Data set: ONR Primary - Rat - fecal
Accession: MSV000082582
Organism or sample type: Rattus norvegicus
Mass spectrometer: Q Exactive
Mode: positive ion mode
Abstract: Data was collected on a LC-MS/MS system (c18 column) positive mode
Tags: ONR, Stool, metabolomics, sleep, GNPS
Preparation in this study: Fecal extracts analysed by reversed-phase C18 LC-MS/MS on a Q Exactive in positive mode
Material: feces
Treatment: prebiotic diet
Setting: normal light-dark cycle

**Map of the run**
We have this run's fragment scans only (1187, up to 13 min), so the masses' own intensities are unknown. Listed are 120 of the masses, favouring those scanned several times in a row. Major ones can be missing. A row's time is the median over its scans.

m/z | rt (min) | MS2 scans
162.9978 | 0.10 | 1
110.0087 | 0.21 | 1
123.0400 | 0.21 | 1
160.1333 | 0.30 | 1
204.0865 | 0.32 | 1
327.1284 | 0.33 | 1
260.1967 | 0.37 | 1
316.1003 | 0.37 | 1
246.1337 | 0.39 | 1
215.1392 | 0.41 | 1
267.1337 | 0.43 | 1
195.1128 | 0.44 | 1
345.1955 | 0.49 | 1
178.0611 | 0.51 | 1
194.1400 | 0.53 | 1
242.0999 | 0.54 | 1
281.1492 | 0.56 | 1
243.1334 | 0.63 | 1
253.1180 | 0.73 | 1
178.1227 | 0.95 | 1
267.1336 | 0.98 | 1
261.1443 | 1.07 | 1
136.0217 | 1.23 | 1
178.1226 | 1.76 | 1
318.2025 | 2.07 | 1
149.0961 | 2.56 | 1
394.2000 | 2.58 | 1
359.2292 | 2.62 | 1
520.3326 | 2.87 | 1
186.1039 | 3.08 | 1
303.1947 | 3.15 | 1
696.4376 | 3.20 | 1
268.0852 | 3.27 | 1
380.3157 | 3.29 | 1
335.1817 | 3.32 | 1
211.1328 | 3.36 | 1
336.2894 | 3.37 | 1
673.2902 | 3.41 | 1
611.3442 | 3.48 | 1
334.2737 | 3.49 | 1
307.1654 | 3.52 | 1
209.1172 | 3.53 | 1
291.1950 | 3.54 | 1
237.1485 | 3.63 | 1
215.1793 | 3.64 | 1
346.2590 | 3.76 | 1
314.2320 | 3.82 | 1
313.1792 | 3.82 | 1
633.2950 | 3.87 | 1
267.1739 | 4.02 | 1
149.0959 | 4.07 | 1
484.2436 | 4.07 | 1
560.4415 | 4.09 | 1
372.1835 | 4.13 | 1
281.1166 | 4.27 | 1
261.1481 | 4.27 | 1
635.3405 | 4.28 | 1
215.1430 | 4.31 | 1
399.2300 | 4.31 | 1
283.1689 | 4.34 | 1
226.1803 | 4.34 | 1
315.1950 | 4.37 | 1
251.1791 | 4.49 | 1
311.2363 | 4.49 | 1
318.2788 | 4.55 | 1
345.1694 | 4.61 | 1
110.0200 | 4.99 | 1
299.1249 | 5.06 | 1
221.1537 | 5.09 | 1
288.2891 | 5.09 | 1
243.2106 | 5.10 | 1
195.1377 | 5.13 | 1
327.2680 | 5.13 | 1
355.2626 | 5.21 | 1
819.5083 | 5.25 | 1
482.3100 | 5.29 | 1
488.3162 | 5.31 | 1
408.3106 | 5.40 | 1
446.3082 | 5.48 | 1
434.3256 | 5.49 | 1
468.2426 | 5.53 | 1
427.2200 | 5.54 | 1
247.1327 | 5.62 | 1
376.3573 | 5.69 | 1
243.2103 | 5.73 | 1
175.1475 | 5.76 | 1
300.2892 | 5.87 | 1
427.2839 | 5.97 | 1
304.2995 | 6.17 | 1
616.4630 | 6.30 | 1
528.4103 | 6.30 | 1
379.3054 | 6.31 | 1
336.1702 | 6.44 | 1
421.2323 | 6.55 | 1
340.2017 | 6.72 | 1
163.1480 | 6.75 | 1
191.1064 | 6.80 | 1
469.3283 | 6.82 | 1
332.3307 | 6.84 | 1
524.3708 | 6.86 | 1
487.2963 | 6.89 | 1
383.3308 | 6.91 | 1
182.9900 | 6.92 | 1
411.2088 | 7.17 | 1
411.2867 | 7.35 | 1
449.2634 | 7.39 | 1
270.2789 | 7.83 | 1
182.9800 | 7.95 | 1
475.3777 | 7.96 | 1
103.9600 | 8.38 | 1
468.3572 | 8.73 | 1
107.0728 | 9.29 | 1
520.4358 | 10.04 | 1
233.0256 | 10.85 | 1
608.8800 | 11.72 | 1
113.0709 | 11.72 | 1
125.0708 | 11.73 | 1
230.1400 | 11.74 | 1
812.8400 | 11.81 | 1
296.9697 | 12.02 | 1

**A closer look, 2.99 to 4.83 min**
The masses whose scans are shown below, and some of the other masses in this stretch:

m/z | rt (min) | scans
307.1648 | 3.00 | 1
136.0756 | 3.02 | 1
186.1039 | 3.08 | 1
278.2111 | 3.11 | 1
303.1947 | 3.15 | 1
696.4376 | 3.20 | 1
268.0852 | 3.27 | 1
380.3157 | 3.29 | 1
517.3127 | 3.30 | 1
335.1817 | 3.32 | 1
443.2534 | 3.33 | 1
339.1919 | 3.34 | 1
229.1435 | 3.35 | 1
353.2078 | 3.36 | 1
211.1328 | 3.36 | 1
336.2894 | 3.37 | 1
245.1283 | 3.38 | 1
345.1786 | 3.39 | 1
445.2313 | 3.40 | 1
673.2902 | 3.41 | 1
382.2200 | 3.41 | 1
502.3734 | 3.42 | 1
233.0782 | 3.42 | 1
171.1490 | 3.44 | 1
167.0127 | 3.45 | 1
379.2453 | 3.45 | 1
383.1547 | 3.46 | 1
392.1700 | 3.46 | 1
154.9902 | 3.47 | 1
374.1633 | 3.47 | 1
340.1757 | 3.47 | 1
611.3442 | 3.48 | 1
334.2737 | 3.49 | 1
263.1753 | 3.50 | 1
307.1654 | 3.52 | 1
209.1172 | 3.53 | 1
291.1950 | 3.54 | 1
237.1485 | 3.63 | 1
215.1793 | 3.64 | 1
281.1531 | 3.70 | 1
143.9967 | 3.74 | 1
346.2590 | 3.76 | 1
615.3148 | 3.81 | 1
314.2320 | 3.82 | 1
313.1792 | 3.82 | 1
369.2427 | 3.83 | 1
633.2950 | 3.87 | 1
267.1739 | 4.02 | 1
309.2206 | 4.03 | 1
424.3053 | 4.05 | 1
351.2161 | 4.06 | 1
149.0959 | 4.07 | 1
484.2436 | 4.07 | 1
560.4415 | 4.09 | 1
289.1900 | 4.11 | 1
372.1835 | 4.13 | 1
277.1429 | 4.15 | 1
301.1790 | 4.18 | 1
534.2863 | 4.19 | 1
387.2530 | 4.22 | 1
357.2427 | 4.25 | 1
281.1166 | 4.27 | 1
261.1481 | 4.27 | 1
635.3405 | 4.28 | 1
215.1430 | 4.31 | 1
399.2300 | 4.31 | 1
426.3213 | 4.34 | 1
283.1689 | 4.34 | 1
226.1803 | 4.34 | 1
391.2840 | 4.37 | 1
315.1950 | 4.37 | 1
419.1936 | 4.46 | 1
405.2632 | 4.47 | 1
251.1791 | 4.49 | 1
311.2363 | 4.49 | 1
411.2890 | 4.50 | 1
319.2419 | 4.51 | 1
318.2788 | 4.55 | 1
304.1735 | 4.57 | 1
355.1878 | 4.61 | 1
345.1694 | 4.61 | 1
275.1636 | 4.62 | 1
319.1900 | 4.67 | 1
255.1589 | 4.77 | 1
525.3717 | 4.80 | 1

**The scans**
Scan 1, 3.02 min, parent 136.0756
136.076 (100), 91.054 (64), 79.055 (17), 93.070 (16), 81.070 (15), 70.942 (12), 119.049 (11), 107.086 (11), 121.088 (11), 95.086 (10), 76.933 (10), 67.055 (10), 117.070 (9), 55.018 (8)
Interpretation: Composition C8H10NO+; not identified further. This scan alone may not settle the call.
Assigned peaks: 55.018 C3H3O+; 67.055 C5H7+; 79.055 C6H7+; 81.070 C6H9+; 91.054 C7H7+; 93.070 C7H9+; 119.049 C8H7O+; 136.076 precursor

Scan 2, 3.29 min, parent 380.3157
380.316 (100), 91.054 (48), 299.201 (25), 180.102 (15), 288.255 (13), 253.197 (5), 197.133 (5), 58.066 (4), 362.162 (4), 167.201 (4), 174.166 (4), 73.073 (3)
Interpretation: Tentative composition C23H42NO3+. This scan alone may not settle the call.
Assigned peaks: 58.066 C3H8N+; 91.054 C7H7+; 180.102 C10H14NO2+; 197.133 C15H17+; 380.316 precursor

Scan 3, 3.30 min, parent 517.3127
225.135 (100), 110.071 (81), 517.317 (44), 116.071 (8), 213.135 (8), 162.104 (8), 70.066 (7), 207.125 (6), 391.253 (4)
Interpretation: Tentative composition C28H46NaO7+. This scan alone may not settle the call.

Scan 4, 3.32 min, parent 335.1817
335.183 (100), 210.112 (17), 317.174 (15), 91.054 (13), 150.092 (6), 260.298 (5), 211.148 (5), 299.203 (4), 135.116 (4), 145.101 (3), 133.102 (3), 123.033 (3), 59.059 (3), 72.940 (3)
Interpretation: Tentative composition C17H28NaO5+. This scan alone may not settle the call.

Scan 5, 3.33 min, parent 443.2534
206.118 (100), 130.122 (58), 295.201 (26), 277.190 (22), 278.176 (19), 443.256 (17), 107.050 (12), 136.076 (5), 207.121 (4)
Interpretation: C25H35N2O5+; most likely C25H34N2O5 as [M+H]+. No structure assigned.
Assigned peaks: 107.050 C7H7O+; 130.122 C7H16NO+; 136.076 C8H10NO+; 206.118 C12H16NO2+; 277.190 C16H25N2O2+; 278.176 C16H24NO3+; 295.201 C16H27N2O3+; 443.256 precursor
Structure candidates for C25H34N2O5 [M+H]+, most likely first: 0.18 O=C(CCc1ccc(O)cc1)NCCCN(CCCCO)C(=O)CCc1ccc(O)cc1 (in silico); 0.82 other

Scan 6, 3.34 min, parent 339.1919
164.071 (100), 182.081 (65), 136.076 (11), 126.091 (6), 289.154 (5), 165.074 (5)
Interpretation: Tentative composition C20H28NaO3+. This ion alone may not settle the call. Some main peaks are unassigned, so the spectrum may be mixed.

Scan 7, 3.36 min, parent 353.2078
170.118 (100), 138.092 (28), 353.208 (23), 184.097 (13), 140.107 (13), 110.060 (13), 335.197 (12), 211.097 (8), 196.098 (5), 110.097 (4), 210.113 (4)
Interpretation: Losses from the precursor: H2O to 335.197. Tentative formulas, best first: C18H29N2O5+ 0.81. Under C18H29N2O5+: assigned product ions: 335.197 C18H27N2O4+, 211.097 C11H15O4+, 210.113 C11H16NO3+, 196.098 C10H14NO3+, 184.097 C9H14NO3+, 170.118 C9H16NO2+, 140.107 C8H14NO+, 138.092 C8H12NO+, 110.097 C7H12N+, 110.060 C6H8NO+.

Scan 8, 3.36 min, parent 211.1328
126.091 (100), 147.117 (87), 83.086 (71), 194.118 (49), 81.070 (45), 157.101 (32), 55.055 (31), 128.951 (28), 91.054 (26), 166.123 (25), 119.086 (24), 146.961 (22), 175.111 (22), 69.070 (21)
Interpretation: Composition C12H19O3+; not identified further.
Assigned peaks: 55.055 C4H7+; 69.070 C5H9+; 81.070 C6H9+; 83.086 C6H11+; 91.054 C7H7+; 119.086 C9H11+; 147.117 C11H15+; 157.101 C12H13+; 175.111 C12H15O+

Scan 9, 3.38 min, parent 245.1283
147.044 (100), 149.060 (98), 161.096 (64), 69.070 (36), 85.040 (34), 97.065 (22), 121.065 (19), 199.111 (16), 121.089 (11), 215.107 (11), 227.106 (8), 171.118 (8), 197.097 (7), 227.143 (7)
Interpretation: Tentative formulas, best first: C14H17N2O2+ 0.72. Under C14H17N2O2+: assigned product ions: 171.118 C13H15+, 161.096 C11H13O+, 149.060 C9H9O2+, 147.044 C9H7O2+, 121.065 C8H9O+, 97.065 C6H9O+, 85.040 C3H5N2O+, 69.070 C5H9+.

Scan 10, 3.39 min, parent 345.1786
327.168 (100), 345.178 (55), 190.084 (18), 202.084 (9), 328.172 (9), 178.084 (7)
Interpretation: Losses from the precursor: H2O to 327.168. Tentative formulas, best first: C17H26N2NaO4+ 0.24.

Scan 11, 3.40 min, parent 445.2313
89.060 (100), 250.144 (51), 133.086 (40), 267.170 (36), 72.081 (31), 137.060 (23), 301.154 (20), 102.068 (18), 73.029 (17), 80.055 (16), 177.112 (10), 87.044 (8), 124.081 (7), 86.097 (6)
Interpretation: Tentatively JBIR-94, COc1cc(CCC(=O)NCCCCNC(=O)CCc2ccc(O)c(OC)c2)ccc1O or a related isomer (C24H32N2O6, [M+H]+).
Assigned peaks: 72.081 C4H10N+; 73.029 C3H5O2+; 86.097 C5H12N+; 87.044 C4H7O2+; 137.060 C8H9O2+; 250.144 C14H20NO3+; 267.170 C14H23N2O3+; 301.154 C17H21N2O3+
Structure candidates for C24H32N2O6 [M+H]+, most likely first: 0.41 JBIR-94, COc1cc(CCC(=O)NCCCCNC(=O)CCc2ccc(O)c(OC)c2)ccc1O; 0.03 COc1ccc(CCC(=O)NCCCCNC(=O)CCc2ccc(OC)c(O)c2)cc1O (in silico); 0.56 other

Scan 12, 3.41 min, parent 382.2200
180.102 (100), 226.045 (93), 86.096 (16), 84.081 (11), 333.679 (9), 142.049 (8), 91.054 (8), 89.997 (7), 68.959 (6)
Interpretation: By mass alone: 142.049 C6H8NO3+, 91.054 C7H7+, 86.096 C5H12N+, 84.081 C5H10N+. Tentative formulas, best first: C18H33NNaO6+ 0.19.

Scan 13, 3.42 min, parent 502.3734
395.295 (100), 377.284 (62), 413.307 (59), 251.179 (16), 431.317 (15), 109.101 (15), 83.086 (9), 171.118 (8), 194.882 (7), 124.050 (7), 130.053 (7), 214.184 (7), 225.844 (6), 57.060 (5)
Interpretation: C27H52NO7+; most likely C27H48O7 as [M+NH4]+. No structure assigned. Some main peaks are unassigned, so the spectrum may be mixed.

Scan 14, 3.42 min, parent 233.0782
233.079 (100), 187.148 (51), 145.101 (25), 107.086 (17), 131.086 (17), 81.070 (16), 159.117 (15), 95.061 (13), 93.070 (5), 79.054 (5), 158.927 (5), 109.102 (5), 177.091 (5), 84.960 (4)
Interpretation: C11H14NaO4+; most likely C11H14O4 as [M+Na]+. No structure assigned.
Assigned peaks: 79.054 C6H7+; 81.070 C6H9+; 93.070 C7H9+; 107.086 C8H11+; 109.102 C8H13+; 131.086 C10H11+; 233.079 precursor
Structure candidates for C11H14O4 [M+Na]+, most likely first: 0.13 COc1ccc(CCC(=O)O)cc1OC; 0.87 other

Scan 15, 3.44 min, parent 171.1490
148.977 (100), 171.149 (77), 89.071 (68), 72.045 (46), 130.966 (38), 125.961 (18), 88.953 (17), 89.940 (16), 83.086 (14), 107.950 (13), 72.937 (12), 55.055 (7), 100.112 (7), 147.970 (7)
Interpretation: Tentative composition C9H19N2O+.

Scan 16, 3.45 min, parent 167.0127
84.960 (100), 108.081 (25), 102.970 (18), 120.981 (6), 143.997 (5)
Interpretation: Reads as inorganic or metal-containing ion.

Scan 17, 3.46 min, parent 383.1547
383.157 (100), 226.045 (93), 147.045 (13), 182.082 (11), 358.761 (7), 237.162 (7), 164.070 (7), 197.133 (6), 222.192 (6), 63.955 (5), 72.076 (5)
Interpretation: Tentative formulas, best first: C19H28ClN2O2S+ 0.14.

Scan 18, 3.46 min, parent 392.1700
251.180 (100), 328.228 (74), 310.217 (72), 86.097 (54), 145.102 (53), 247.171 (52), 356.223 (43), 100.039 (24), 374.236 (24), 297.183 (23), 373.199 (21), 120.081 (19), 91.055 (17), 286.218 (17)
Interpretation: Tentative composition C20H26NO7+. This scan alone may not settle the call.

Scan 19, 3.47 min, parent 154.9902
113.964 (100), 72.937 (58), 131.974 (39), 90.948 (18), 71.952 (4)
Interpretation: Reads as inorganic or metal-containing ion.

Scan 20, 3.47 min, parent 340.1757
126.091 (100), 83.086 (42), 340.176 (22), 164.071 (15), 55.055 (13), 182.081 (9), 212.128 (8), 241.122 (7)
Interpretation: Tentative composition C17H26NO6+. This scan alone may not settle the call.
Assigned peaks: 55.055 C4H7+; 83.086 C6H11+; 126.091 C7H12NO+; 164.071 C9H10NO2+; 182.081 C9H12NO3+; 212.128 C11H18NO3+; 241.122 C16H17O2+; 340.176 precursor

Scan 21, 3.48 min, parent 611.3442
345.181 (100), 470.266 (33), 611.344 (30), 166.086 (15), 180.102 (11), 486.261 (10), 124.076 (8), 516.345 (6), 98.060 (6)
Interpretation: C33H47N4O7+; most likely C33H46N4O7 as [M+H]+. No structure assigned.
Assigned peaks: 98.060 C5H8NO+; 124.076 C7H10NO+; 166.086 C9H12NO2+; 180.102 C10H14NO2+; 345.181 C19H25N2O4+; 470.266 C26H36N3O5+; 486.261 C26H36N3O6+; 611.344 precursor
Structure candidates for C33H46N4O7 [M+H]+, most likely first: 0.09 CCC1C(C=C2NC(Cc3[nH]c(CC4NC(=O)C(C(C)O)=C4C)c(C)c3CCC(=O)O)=C(CCC(=O)O)C2C)NC(=O)C1C; 0.07 CCC1C(CC2=NC(Cc3[nH]c(CC4NC(=O)C(CCO)=C4C)c(C)c3CCC(=O)O)C(CCC(=O)O)=C2C)NC(=O)C1C (in silico); 0.04 CCC1=C(C)C(Cc2[nH]c(Cc3[nH]c(CC4NC(=O)C(C)C4CCO)c(C)c3CCC(=O)O)c(CCC(=O)O)c2C)NC1=O (in silico); 0.80 other

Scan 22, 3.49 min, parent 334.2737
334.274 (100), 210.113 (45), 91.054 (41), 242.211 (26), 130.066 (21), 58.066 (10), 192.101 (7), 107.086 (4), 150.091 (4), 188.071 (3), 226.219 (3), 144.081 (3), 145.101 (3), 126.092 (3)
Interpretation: C21H36NO2+; most likely C21H36NO2 as [M]+. No structure assigned.
Assigned peaks: 58.066 C3H8N+; 91.054 C7H7+; 107.086 C8H11+; 126.092 C7H12NO+; 130.066 C9H8N+; 144.081 C10H10N+; 145.101 C11H13+; 150.091 C9H12NO+; 192.101 C11H14NO2+; 242.211 C14H28NO2+; 334.274 precursor
Structure candidates for C21H36NO2 [M]+, most likely first: 0.22 C[N+](C)(CCCCCCCCCCCC(=O)O)Cc1ccccc1 (in silico); 0.78 other

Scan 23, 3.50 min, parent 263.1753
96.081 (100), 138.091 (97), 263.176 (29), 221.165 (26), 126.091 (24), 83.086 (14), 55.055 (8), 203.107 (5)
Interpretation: Tentative composition C15H23N2O2+.
Assigned peaks: 55.055 C4H7+; 83.086 C6H11+; 96.081 C6H10N+; 126.091 C7H12NO+; 138.091 C8H12NO+; 203.107 C13H15O2+; 221.165 C13H21N2O+; 263.176 precursor

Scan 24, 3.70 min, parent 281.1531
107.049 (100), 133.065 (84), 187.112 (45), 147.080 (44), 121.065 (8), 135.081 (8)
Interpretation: Composition C19H21O2+; not identified further.
Assigned peaks: 107.049 C7H7O+; 121.065 C8H9O+; 133.065 C9H9O+; 135.081 C9H11O+; 147.080 C10H11O+; 187.112 C13H15O+

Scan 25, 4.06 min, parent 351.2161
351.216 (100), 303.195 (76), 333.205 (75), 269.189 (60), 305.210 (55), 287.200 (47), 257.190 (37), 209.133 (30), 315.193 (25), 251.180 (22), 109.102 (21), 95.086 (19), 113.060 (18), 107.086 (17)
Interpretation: C20H31O5+; most likely C20H30O5 as [M+H]+. No structure assigned.
Assigned peaks: 95.086 C7H11+; 107.086 C8H11+; 109.102 C8H13+; 113.060 C6H9O2+; 251.180 C19H23+; 257.190 C18H25O+; 269.189 C19H25O+; 287.200 C19H27O2+; 303.195 C19H27O3+; 305.210 C19H29O3+; 351.216 precursor
Structure candidates for C20H30O5 [M+H]+, most likely first: 0.07 CC1C2=CC(=O)OC2(O)CC2C1C(O)CC1C(C)(CO)CCCC21C; 0.03 CC1(O)CC23CC(=O)C4C(CO)(C(=O)O)CCCC4(C)C2CCC1C3; 0.90 other

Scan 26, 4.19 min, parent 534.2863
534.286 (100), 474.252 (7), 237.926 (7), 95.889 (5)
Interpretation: Composition C27H45NNaO6S+; not identified further. This ion alone may not settle the call.

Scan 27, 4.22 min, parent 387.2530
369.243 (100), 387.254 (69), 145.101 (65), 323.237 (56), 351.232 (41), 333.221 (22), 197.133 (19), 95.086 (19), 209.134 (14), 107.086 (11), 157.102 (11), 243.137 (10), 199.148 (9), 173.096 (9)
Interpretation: Level 3: related to the [M+H-H2O]+ ion of Dehydrocholic acid, CC(CCC(=O)O)C1CCC2C3C(=O)CC4CC(=O)CCC4(C)C3CC(=O)C12C, with +H2 (+2.0157 Da). (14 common, 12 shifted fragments) Ion formula C24H35O4+. The formula is firmer than the structure.
Assigned peaks: 95.086 C7H11+; 107.086 C8H11+; 145.101 C11H13+; 157.102 C12H13+; 173.096 C12H13O+; 197.133 C15H17+; 199.148 C15H19+; 323.237 C23H31O+; 333.221 C24H29O+; 351.232 C24H31O2+; 369.243 C24H33O3+; 387.254 precursor

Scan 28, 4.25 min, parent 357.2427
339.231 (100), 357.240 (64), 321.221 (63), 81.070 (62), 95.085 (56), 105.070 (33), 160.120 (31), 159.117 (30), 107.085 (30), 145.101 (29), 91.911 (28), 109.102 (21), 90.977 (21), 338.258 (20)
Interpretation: Composition C23H33O3+; not identified further. Class: Steroids and steroid derivatives.
Assigned peaks: 81.070 C6H9+; 95.085 C7H11+; 105.070 C8H9+; 107.085 C8H11+; 109.102 C8H13+; 145.101 C11H13+; 159.117 C12H15+; 321.221 C23H29O+; 339.231 C23H31O2+; 357.240 precursor

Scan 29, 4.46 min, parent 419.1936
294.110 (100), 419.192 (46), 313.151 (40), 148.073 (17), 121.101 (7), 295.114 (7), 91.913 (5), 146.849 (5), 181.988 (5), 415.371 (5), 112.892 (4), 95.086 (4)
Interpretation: Composition C23H28N2NaO4+; not identified further. This ion alone may not settle the call.
Assigned peaks: 95.086 C7H11+; 121.101 C9H13+; 148.073 C7H11NNaO+; 294.110 C16H17NNaO3+; 419.192 precursor

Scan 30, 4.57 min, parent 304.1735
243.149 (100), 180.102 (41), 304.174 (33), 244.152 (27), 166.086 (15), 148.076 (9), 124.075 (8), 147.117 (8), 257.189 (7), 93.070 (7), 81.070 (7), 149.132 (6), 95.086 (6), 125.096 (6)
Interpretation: C17H23N2O3+; most likely C17H22N2O3 as [M+H]+. No structure assigned. The selected precursor is its M+1 isotope peak.

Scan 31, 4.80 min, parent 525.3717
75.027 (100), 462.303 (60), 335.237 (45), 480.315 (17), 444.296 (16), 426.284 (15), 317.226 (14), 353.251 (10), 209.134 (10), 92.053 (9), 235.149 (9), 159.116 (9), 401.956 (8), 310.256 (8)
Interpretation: Tentative composition C29H53N2O4S+.
Assigned peaks: 75.027 C3H7S+; 92.053 C3H10NS+; 209.134 C16H17+; 235.149 C18H19+; 310.256 C19H36NS+; 317.226 C16H33N2O2S+; 335.237 C16H35N2O3S+; 353.251 C21H37O2S+; 426.284 C27H40NOS+; 462.303 C27H44NO3S+; 480.315 C27H46NO4S+

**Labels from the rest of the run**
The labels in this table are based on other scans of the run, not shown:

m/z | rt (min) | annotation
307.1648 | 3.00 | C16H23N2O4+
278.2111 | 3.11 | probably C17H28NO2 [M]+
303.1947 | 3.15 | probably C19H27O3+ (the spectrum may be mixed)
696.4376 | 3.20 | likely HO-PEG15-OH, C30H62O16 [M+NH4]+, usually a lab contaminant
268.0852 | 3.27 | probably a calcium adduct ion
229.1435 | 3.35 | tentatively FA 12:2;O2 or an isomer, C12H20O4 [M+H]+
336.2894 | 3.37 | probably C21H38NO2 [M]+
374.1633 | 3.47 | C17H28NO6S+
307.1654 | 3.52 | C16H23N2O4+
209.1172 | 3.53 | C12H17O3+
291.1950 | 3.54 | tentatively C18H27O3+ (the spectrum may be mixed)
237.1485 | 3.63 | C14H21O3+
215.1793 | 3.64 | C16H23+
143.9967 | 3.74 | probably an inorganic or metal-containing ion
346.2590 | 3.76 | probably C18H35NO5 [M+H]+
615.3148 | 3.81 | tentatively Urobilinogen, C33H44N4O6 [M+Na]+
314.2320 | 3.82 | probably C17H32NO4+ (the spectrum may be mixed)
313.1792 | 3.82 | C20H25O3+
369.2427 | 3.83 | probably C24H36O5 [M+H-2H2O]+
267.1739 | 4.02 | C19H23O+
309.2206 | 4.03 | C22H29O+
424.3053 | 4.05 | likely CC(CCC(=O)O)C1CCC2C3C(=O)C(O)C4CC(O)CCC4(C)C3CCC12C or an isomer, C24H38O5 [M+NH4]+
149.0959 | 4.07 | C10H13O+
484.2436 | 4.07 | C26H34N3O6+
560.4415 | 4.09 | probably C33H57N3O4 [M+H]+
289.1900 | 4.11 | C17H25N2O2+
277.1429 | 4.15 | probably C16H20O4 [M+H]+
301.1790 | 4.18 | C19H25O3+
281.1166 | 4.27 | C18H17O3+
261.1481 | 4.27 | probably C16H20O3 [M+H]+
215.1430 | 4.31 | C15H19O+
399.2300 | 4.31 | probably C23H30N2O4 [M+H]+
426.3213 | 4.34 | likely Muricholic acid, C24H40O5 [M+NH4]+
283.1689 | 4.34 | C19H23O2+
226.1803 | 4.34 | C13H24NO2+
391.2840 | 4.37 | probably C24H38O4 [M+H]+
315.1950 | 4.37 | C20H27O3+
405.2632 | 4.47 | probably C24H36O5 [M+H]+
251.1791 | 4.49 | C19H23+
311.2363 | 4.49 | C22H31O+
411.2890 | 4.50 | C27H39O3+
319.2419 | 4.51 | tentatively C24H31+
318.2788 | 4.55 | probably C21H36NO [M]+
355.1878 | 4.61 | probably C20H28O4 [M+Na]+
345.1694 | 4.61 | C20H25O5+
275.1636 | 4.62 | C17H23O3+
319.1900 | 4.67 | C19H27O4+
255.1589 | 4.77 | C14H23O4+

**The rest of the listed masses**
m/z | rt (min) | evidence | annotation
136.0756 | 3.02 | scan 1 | probably C8H10NO+
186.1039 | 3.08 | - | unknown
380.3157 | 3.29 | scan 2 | tentatively C23H42NO3+
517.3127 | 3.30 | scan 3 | tentatively C28H46NaO7+
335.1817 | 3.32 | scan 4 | tentatively C17H28NaO5+
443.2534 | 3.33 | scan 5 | probably C25H34N2O5 [M+H]+
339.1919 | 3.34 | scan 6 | tentatively C20H28NaO3+ (the spectrum may be mixed)
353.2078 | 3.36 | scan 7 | unknown
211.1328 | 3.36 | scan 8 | C12H19O3+
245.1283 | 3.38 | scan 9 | unknown
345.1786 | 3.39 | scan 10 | unknown
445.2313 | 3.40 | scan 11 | tentatively JBIR-94 or an isomer, C24H32N2O6 [M+H]+
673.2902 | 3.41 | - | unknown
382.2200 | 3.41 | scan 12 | unknown
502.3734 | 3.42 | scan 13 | probably C27H48O7 [M+NH4]+ (the spectrum may be mixed)
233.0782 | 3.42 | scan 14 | probably C11H14O4 [M+Na]+
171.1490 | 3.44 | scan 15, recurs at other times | tentatively C9H19N2O+ (perhaps background, or a peak's tail)
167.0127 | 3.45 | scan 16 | probably an inorganic or metal-containing ion
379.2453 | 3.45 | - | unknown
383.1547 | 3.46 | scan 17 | unknown
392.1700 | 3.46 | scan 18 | tentatively C20H26NO7+
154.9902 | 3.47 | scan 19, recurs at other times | probably an inorganic or metal-containing ion (perhaps background, or a peak's tail)
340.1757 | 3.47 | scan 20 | tentatively C17H26NO6+
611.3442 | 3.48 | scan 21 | probably C33H46N4O7 [M+H]+
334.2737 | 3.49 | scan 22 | probably C21H36NO2 [M]+
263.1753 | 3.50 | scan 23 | tentatively C15H23N2O2+
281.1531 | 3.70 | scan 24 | C19H21O2+
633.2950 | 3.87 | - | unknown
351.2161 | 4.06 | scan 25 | probably C20H30O5 [M+H]+
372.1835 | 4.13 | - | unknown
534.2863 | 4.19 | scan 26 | probably C27H45NNaO6S+
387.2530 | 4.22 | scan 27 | C24H35O4+
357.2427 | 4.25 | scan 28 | C23H33O3+
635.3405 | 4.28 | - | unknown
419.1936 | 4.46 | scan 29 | probably C23H28N2NaO4+
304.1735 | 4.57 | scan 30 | perhaps an isotope peak of C17H23N2O3+
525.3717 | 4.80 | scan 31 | tentatively C29H53N2O4S+